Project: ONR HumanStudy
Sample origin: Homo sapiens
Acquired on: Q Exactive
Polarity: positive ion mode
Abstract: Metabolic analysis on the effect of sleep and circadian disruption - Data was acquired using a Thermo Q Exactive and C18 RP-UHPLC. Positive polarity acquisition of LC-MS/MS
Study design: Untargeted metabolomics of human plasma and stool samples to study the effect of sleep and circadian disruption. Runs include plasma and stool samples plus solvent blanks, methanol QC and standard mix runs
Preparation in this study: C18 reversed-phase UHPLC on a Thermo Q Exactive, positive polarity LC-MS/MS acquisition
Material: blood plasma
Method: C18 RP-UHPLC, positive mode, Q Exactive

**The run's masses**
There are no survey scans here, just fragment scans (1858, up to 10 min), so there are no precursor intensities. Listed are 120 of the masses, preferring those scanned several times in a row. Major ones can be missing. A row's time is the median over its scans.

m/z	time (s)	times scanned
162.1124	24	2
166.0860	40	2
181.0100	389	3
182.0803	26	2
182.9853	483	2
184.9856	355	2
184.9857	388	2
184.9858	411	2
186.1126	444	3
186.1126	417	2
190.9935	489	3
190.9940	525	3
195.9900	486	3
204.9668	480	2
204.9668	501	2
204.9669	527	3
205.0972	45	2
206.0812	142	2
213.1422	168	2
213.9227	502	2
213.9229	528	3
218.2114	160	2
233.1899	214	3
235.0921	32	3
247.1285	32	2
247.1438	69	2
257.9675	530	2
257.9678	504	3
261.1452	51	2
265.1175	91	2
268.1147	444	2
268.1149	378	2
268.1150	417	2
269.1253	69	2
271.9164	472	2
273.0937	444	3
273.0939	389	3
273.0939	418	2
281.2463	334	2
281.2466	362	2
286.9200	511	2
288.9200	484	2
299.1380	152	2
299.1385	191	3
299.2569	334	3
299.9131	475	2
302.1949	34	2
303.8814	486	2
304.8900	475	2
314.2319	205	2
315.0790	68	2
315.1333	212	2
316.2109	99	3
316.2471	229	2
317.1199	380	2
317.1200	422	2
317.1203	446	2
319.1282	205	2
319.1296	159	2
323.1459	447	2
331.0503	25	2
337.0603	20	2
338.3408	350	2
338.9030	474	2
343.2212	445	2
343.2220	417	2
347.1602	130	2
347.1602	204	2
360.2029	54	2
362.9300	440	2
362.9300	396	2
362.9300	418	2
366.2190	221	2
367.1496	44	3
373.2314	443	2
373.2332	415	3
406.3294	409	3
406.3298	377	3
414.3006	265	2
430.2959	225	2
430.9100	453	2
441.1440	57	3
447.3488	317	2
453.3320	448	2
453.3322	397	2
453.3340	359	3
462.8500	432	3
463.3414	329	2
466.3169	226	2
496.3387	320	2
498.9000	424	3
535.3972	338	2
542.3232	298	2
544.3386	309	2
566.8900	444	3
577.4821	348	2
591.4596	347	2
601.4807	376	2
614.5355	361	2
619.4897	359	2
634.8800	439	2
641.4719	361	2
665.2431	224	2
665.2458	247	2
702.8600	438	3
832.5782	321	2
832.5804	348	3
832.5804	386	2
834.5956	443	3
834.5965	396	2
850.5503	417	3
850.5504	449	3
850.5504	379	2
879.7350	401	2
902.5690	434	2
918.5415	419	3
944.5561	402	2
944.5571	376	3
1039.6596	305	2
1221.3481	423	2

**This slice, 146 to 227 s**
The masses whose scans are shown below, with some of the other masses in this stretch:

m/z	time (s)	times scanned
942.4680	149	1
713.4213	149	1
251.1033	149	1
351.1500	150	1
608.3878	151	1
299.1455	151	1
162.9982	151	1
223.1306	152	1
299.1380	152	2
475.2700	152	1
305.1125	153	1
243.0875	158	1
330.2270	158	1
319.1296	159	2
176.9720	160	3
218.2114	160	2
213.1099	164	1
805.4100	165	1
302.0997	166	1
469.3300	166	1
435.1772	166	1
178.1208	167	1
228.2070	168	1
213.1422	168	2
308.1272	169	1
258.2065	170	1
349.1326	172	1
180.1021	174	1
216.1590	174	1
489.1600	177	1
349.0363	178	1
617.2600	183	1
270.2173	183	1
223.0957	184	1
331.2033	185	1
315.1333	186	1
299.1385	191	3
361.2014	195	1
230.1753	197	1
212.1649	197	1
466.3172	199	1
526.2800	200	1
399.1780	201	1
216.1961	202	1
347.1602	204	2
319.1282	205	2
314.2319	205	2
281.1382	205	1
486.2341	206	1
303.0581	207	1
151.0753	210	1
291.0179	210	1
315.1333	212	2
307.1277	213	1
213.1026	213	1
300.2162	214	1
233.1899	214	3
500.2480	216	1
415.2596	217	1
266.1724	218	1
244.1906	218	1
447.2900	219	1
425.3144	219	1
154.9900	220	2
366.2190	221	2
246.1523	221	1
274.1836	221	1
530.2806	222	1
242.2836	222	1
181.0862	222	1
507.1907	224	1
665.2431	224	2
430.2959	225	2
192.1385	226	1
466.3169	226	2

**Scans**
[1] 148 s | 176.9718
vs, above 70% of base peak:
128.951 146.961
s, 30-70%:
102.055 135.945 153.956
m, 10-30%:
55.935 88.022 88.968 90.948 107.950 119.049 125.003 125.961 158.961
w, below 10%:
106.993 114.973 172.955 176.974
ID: Likely inorganic or metal-containing ion. Estimated probability 0.80.

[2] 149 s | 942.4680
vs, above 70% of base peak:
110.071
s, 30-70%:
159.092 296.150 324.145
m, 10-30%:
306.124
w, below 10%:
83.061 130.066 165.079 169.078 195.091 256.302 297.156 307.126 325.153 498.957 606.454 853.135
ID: Tentatively CC(C)CC(NC(=O)C(CC(C)C)NC(=O)C(CO)NC(=O)C(C)NC(=O)C(CO)NC(=O)C(CCC(=O)O)NC(=O)C(Cc1c[nH]c2ccccc12)NC(=O)C(N)Cc1cnc[nH]1)C(=O)O or a related isomer (C43H63N11O13, [M+H]+). Estimated probability 0.66.
Peak assignments: 83.061 C4H7N2+; 110.071 C5H8N3+; 159.092 C10H11N2+; 195.091 C13H11N2+

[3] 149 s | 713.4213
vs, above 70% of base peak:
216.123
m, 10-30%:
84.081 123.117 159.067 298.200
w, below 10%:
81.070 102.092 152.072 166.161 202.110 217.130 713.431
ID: Tentative composition C36H61N2O12+. Estimated probability 0.67.
Peak assignments: 81.070 C6H9+; 84.081 C5H10N+; 102.092 C5H12NO+; 123.117 C9H15+; 159.067 C10H9NO+•; 216.123 C10H18NO4+; 298.200 C16H28NO4+

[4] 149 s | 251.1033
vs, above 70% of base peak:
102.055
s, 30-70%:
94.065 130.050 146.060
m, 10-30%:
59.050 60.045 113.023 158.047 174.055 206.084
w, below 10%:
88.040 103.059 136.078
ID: Tentatively methyl 4-(2-aminophenyl)-2-formamido-4-oxobutanoate, COC(=O)C(CC(=O)c1ccccc1N)NC=O or a related isomer (C12H14N2O4, [M+H]+). Estimated probability 0.51.
Peak assignments: 59.050 C3H7O+; 60.045 C2H6NO+; 88.040 C3H6NO2+; 94.065 C6H8N+; 102.055 C4H8NO2+; 113.023 C5H5O3+; 130.050 C5H8NO3+; 146.060 C9H8NO+; 158.047 C9H6N2O+•; 174.055 C10H8NO2+
Chance of each structure for C12H14N2O4 [M+H]+: methyl 4-(2-aminophenyl)-2-formamido-4-oxobutanoate, COC(=O)C(CC(=O)c1ccccc1N)NC=O (0.34); not listed (0.66)

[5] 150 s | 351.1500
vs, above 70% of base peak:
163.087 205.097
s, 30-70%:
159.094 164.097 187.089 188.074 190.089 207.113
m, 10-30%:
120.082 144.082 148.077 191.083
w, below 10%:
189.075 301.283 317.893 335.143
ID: Small ions: 144.082 C10H10N+, 120.082 C8H10N+. Often a marker: 120.082 (phenylalanine immonium); isomers are possible.

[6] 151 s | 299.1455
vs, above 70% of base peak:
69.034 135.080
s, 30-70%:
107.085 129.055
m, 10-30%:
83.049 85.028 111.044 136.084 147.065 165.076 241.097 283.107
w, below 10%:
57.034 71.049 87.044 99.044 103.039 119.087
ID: Small ions: 107.085 C8H11+, 103.039 C4H7O3+, 87.044 C4H7O2+, 85.028 C4H5O2+, 57.034 C3H5O+. Candidate ion formulas, none certain: C10H23N2O8+ 0.09.

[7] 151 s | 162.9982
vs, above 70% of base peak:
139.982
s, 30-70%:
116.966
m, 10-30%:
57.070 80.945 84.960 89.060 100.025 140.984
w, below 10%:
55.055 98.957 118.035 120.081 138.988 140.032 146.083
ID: Likely inorganic or metal-containing ion. Estimated probability 0.80.

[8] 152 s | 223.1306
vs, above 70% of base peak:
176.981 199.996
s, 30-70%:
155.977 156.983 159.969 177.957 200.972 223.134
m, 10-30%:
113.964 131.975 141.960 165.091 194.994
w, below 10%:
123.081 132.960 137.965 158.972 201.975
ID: Likely inorganic or metal-containing ion. Estimated probability 0.80.

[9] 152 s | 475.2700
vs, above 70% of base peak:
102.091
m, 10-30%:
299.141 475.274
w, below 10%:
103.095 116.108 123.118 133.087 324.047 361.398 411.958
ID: Small ions: 123.118 C9H15+, 116.108 C6H14NO+.

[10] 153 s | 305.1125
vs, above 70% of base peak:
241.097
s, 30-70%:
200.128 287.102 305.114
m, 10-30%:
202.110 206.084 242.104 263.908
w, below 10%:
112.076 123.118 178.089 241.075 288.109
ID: Mass differences fit H2O to 287.102, CH2O2 + H2O to 241.097. Small ions: 112.076 C6H10NO+.

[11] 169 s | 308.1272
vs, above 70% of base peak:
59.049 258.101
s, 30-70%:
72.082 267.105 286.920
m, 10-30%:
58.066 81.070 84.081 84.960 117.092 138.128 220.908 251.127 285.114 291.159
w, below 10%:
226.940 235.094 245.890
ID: Small ions: 138.128 C9H16N+, 117.092 C6H13O2+, 84.081 C5H10N+, 81.070 C6H9+, 72.082 C4H10N+, 59.049 C3H7O+, 58.066 C3H8N+.

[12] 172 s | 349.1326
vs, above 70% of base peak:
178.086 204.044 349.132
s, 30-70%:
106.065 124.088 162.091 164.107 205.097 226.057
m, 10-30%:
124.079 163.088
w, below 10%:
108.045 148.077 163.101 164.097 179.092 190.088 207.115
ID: Tentatively Cc1cc(C)nc(NS(=O)(=O)c2ccc(NC(=O)C(C)C)cc2)n1 or a related isomer (C16H20N4O3S, [M+H]+). Estimated probability 0.50.
Peak assignments: 106.065 C7H8N+; 108.045 C6H6NO+; 162.091 C10H12NO+; 163.101 C5H15N4S+; 164.107 C10H14NO+; 178.086 C10H12NO2+; 205.097 C11H13N2O2+; 226.057 C13H10N2S+•; 349.132 C16H21N4O3S+ precursor

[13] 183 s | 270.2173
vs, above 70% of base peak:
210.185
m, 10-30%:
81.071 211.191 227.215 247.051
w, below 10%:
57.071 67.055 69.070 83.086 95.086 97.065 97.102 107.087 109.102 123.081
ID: Ion C14H28N3O2+, likely [M+H]+ of C14H27N3O2; structure open. Estimated probability 0.86.
Peak assignments: 57.071 C4H9+; 67.055 C5H7+; 69.070 C5H9+; 81.071 C6H9+; 83.086 C6H11+; 95.086 C7H11+; 97.065 C6H9O+; 97.102 C7H13+; 107.087 C8H11+; 109.102 C8H13+; 123.081 C8H11O+; 210.185 C13H24NO+

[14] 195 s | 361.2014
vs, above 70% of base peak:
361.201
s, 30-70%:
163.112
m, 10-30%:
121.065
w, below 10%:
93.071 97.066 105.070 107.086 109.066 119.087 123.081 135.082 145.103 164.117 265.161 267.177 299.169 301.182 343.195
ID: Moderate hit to Cortisone, CC12CCC(=O)C=C1CCC1C2C(=O)CC2(C)C1CCC2(O)C(=O)CO; C21H28O5 as [M+H]+. The formula is firmer than the structure.
Peak assignments: 93.071 C7H9+; 97.066 C6H9O+; 105.070 C8H9+; 107.086 C8H11+; 121.065 C8H9O+; 123.081 C8H11O+; 163.112 C11H15O+; 361.201 C21H29O5+ precursor

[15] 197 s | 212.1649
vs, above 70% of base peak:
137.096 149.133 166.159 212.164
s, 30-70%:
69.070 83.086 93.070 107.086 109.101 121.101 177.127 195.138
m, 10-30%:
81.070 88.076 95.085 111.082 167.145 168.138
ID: Composition C12H22NO2+; not identified further. Estimated probability 1.00.
Peak assignments: 69.070 C5H9+; 81.070 C6H9+; 83.086 C6H11+; 88.076 C4H10NO+; 93.070 C7H9+; 95.085 C7H11+; 107.086 C8H11+; 109.101 C8H13+; 121.101 C9H13+; 137.096 C9H13O+; 149.133 C11H17+; 166.159 C11H20N+; 168.138 C10H18NO+; 177.127 C12H17O+; 195.138 C12H19O2+; 212.164 C12H22NO2+ precursor

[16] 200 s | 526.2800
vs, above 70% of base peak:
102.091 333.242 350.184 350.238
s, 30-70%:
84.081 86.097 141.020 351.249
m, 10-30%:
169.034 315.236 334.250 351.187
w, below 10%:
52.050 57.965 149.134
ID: Small ions: 86.097 C5H12N+, 84.081 C5H10N+. Often a marker: 86.097 (leucine or isoleucine immonium), 84.081 (lysine or pipecolate immonium); isomers are possible.

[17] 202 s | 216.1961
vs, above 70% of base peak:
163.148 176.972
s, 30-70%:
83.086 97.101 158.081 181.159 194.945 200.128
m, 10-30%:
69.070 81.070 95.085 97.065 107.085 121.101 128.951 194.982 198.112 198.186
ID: Composition C12H26NO2+; not identified further. Estimated probability 1.00.
Peak assignments: 69.070 C5H9+; 81.070 C6H9+; 83.086 C6H11+; 95.085 C7H11+; 97.065 C6H9O+; 97.101 C7H13+; 107.085 C8H11+; 121.101 C9H13+; 163.148 C12H19+; 181.159 C12H21O+; 198.186 C12H24NO+

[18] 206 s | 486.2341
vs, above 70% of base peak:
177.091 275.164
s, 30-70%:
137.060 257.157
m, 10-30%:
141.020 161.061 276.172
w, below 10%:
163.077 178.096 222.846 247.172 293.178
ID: Ion C23H36NO10+, likely [M+NH4]+ of C23H32O10; structure open. Estimated probability 0.96.
Peak assignments: 137.060 C8H9O2+; 161.061 C10H9O2+; 177.091 C11H13O2+; 275.164 C17H23O3+; 276.172 C17H24O3+•

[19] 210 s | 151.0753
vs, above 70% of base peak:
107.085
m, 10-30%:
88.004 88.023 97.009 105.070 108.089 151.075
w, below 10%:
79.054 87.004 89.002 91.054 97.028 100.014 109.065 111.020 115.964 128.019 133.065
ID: Ion C9H11O2+, likely [M+H]+ of C9H10O2; structure open. Estimated probability 0.97. Likely class: Benzene and substituted derivatives.
Peak assignments: 79.054 C6H7+; 91.054 C7H7+; 97.028 C5H5O2+; 105.070 C8H9+; 107.085 C8H11+; 109.065 C7H9O+; 133.065 C9H9O+; 151.075 C9H11O2+ precursor
Chance of each structure for C9H10O2 [M+H]+: 3,4-Dimethylbenzoic acid, Cc1ccc(C(=O)O)cc1C (0.21); 2,3-dimethylbenzoic acid, Cc1cccc(C(=O)O)c1C (0.08); 3,5-dimethylbenzoic acid, Cc1cc(C)cc(C(=O)O)c1 (0.08); 2,4-dimethylbenzoic acid, Cc1ccc(C(=O)O)c(C)c1 (0.05); not listed (0.58)

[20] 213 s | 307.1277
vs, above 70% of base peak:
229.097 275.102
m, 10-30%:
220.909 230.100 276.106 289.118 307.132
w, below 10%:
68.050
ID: Ion C15H19N2O5+, likely [M+H]+ of C15H18N2O5; structure open. Estimated probability 0.91.
Peak assignments: 68.050 C4H6N+; 229.097 C13H13N2O2+; 275.102 C14H15N2O4+; 289.118 C15H17N2O4+; 307.132 C15H19N2O5+ precursor

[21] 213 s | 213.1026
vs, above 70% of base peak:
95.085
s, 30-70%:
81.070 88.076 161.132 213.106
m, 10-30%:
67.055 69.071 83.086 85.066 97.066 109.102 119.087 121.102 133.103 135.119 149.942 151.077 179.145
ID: Composition C13H13N2O+; not identified further. This scan alone may not settle the call.

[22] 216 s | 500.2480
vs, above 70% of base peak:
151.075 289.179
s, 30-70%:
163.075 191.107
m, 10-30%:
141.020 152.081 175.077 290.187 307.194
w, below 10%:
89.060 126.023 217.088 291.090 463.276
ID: Ion C24H38NO10+, likely [M+NH4]+ of C24H34O10; structure open. Estimated probability 0.96.
Peak assignments: 89.060 C4H9O2+; 151.075 C9H11O2+; 163.075 C10H11O2+; 191.107 C12H15O2+; 289.179 C18H25O3+; 290.187 C18H26O3+•; 307.194 C21H25NO+•

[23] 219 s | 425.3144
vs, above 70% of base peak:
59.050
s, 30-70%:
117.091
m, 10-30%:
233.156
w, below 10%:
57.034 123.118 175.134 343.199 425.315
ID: C21H44O8, seen as [M+H]+; assigned to PPG (7), CC(O)COC(C)COC(C)COC(C)COC(C)COC(C)COC(C)CO. Estimated probability 0.95. Likely class: Organooxygen compounds.
Peak assignments: 57.034 C3H5O+; 59.050 C3H7O+; 117.091 C6H13O2+; 123.118 C9H15+; 425.315 C21H45O8+ precursor
Chance of each structure for C21H44O8 [M+H]+: PPG (7), CC(O)COC(C)COC(C)COC(C)COC(C)COC(C)COC(C)CO (0.95); not listed (0.05)

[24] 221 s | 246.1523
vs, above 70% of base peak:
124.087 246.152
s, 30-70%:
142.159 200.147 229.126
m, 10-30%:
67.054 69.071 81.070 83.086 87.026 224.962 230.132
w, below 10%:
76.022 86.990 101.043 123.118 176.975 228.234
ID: Tentatively 2-octyl-1,3-thiazolidine-4-carboxylic acid, CCCCCCCCC1NC(C(=O)O)CS1 (C12H23NO2S, [M+H]+). Estimated probability 0.66. Likely class: Carboxylic acids and derivatives.
Peak assignments: 67.054 C5H7+; 69.071 C5H9+; 76.022 C2H6NS+; 81.070 C6H9+; 83.086 C6H11+; 86.990 C3H3OS+; 87.026 C4H7S+; 101.043 C5H9S+; 123.118 C9H15+; 142.159 C9H20N+; 200.147 C11H22NS+; 229.126 C12H21O2S+; 246.152 C12H24NO2S+ precursor
Chance of each structure for C12H23NO2S [M+H]+: 2-octyl-1,3-thiazolidine-4-carboxylic acid, CCCCCCCCC1NC(C(=O)O)CS1 (0.66); 2-heptyl-2-methyl-1,3-thiazolidine-4-carboxylic acid, CCCCCCCC1(C)NC(C(=O)O)CS1 (0.03); not listed (0.31)

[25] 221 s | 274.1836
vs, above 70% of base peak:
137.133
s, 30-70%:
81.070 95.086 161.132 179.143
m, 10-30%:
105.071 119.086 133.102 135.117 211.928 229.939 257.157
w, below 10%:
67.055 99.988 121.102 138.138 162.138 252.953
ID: Tentative composition C14H28NO2S+. Estimated probability 0.65.
Peak assignments: 67.055 C5H7+; 81.070 C6H9+; 95.086 C7H11+; 119.086 C9H11+; 133.102 C10H13+; 135.117 C10H15+; 137.133 C10H17+; 161.132 C12H17+; 179.143 C12H19O+; 257.157 C14H25O2S+

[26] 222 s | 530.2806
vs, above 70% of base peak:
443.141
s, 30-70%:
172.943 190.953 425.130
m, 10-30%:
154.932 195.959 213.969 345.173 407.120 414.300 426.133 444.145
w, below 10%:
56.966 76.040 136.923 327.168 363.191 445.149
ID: Tentative composition C26H44NO8S+. This scan alone may not settle the call. Much of the strong signal is not assigned to this ion.

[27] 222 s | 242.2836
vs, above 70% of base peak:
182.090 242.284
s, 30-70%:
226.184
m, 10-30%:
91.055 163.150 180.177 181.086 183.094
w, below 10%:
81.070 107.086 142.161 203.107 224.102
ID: Tentative composition C16H36N+. Much of the strong signal is not assigned to this ion.

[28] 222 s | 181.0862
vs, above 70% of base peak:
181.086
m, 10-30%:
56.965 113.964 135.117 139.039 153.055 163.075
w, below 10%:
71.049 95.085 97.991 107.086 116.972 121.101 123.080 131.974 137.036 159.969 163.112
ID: Composition C10H13O3+; not identified further.

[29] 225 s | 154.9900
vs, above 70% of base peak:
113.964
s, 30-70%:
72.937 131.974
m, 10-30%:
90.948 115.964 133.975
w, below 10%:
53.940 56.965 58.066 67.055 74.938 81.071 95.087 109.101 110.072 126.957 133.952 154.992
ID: Likely inorganic or metal-containing ion. Estimated probability 0.80.

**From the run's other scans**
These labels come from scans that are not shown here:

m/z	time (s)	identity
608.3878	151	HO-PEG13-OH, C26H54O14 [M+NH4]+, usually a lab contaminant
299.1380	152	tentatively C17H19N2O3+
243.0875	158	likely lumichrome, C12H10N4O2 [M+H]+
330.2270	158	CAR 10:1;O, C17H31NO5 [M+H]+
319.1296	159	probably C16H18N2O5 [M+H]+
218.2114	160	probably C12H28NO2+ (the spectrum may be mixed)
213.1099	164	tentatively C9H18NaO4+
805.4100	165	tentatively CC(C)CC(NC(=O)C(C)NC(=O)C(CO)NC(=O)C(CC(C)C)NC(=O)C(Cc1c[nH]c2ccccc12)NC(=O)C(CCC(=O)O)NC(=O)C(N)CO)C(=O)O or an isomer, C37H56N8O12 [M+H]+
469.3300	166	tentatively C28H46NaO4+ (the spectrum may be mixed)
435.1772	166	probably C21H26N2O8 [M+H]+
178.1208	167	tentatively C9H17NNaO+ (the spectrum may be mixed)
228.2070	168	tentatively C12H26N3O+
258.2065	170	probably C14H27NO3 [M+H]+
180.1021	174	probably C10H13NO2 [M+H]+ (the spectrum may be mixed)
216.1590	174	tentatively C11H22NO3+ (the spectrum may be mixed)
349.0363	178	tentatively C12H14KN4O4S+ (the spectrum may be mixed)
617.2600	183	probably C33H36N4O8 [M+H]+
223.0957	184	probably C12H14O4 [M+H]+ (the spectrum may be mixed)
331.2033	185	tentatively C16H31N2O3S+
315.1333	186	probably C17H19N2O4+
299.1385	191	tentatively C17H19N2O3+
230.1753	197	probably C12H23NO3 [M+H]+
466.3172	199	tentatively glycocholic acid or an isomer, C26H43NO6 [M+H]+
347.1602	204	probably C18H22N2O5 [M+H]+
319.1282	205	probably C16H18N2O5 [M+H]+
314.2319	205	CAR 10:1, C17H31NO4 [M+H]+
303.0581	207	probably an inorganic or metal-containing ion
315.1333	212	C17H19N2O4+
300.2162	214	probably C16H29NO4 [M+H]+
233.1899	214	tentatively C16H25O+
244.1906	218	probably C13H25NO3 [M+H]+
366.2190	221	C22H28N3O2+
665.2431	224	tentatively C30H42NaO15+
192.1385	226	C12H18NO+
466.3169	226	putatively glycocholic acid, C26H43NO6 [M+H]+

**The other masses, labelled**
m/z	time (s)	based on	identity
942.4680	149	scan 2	tentatively CC(C)CC(NC(=O)C(CC(C)C)NC(=O)C(CO)NC(=O)C(C)NC(=O)C(CO)NC(=O)C(CCC(=O)O)NC(=O)C(Cc1c[nH]c2ccccc12)NC(=O)C(N)Cc1cnc[nH]1)C(=O)O or an isomer, C43H63N11O13 [M+H]+
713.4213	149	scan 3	tentatively C36H61N2O12+
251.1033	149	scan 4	tentatively methyl 4-(2-aminophenyl)-2-formamido-4-oxobutanoate or an isomer, C12H14N2O4 [M+H]+
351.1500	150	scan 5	not assigned
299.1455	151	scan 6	not assigned
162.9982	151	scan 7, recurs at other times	probably an inorganic or metal-containing ion (perhaps background, or a peak's tail)
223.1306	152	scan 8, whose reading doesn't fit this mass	not assigned
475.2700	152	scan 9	not assigned
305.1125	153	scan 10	not assigned
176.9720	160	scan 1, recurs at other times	probably an inorganic or metal-containing ion (perhaps background, or a peak's tail)
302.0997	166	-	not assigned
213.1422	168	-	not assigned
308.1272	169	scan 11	not assigned
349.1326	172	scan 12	tentatively Cc1cc(C)nc(NS(=O)(=O)c2ccc(NC(=O)C(C)C)cc2)n1 or an isomer, C16H20N4O3S [M+H]+
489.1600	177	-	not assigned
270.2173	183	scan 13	probably C14H27N3O2 [M+H]+
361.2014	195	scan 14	tentatively Cortisone or an isomer, C21H28O5 [M+H]+
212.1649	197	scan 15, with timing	probably [M+H-H2O]+ of the molecule that gives 230.1753 (C12H23NO3)
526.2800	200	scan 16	not assigned
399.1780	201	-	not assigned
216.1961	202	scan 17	C12H26NO2+
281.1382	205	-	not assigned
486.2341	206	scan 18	probably C23H32O10 [M+NH4]+
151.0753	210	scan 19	probably C9H10O2 [M+H]+
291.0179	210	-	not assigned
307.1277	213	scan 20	probably C15H18N2O5 [M+H]+
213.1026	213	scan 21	probably C13H13N2O+
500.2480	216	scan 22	probably C24H34O10 [M+NH4]+
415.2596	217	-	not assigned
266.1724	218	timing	probably [M+Na]+ of the molecule that gives 244.1906 (C13H25NO3)
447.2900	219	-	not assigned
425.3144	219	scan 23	PPG (7), C21H44O8 [M+H]+, usually a lab contaminant
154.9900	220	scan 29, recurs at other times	probably an inorganic or metal-containing ion (perhaps background, or a peak's tail)
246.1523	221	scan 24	tentatively 2-octyl-1,3-thiazolidine-4-carboxylic acid, C12H23NO2S [M+H]+
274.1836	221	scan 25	tentatively C14H28NO2S+
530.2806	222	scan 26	tentatively C26H44NO8S+ (the spectrum may be mixed)
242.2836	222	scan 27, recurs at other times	tentatively C16H36N+ (the spectrum may be mixed) (perhaps background, or a peak's tail)
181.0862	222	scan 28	probably C10H13O3+
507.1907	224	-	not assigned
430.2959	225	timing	probably [M+H-2H2O]+ of the molecule that gives 466.3169 (putatively glycocholic acid)

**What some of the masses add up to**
- At 197 s, 2 masses probably come from one molecule, C12H23NO3: 230.1753 [M+H]+ and 212.1649 [M+H-H2O]+.
- At 218 s, 2 masses probably come from one molecule, C13H25NO3: 244.1906 [M+H]+ and 266.1724 [M+Na]+.
- At 226 s, 2 masses probably come from one molecule, putatively glycocholic acid (C26H43NO6): 466.3169 [M+H]+ and 430.2959 [M+H-2H2O]+.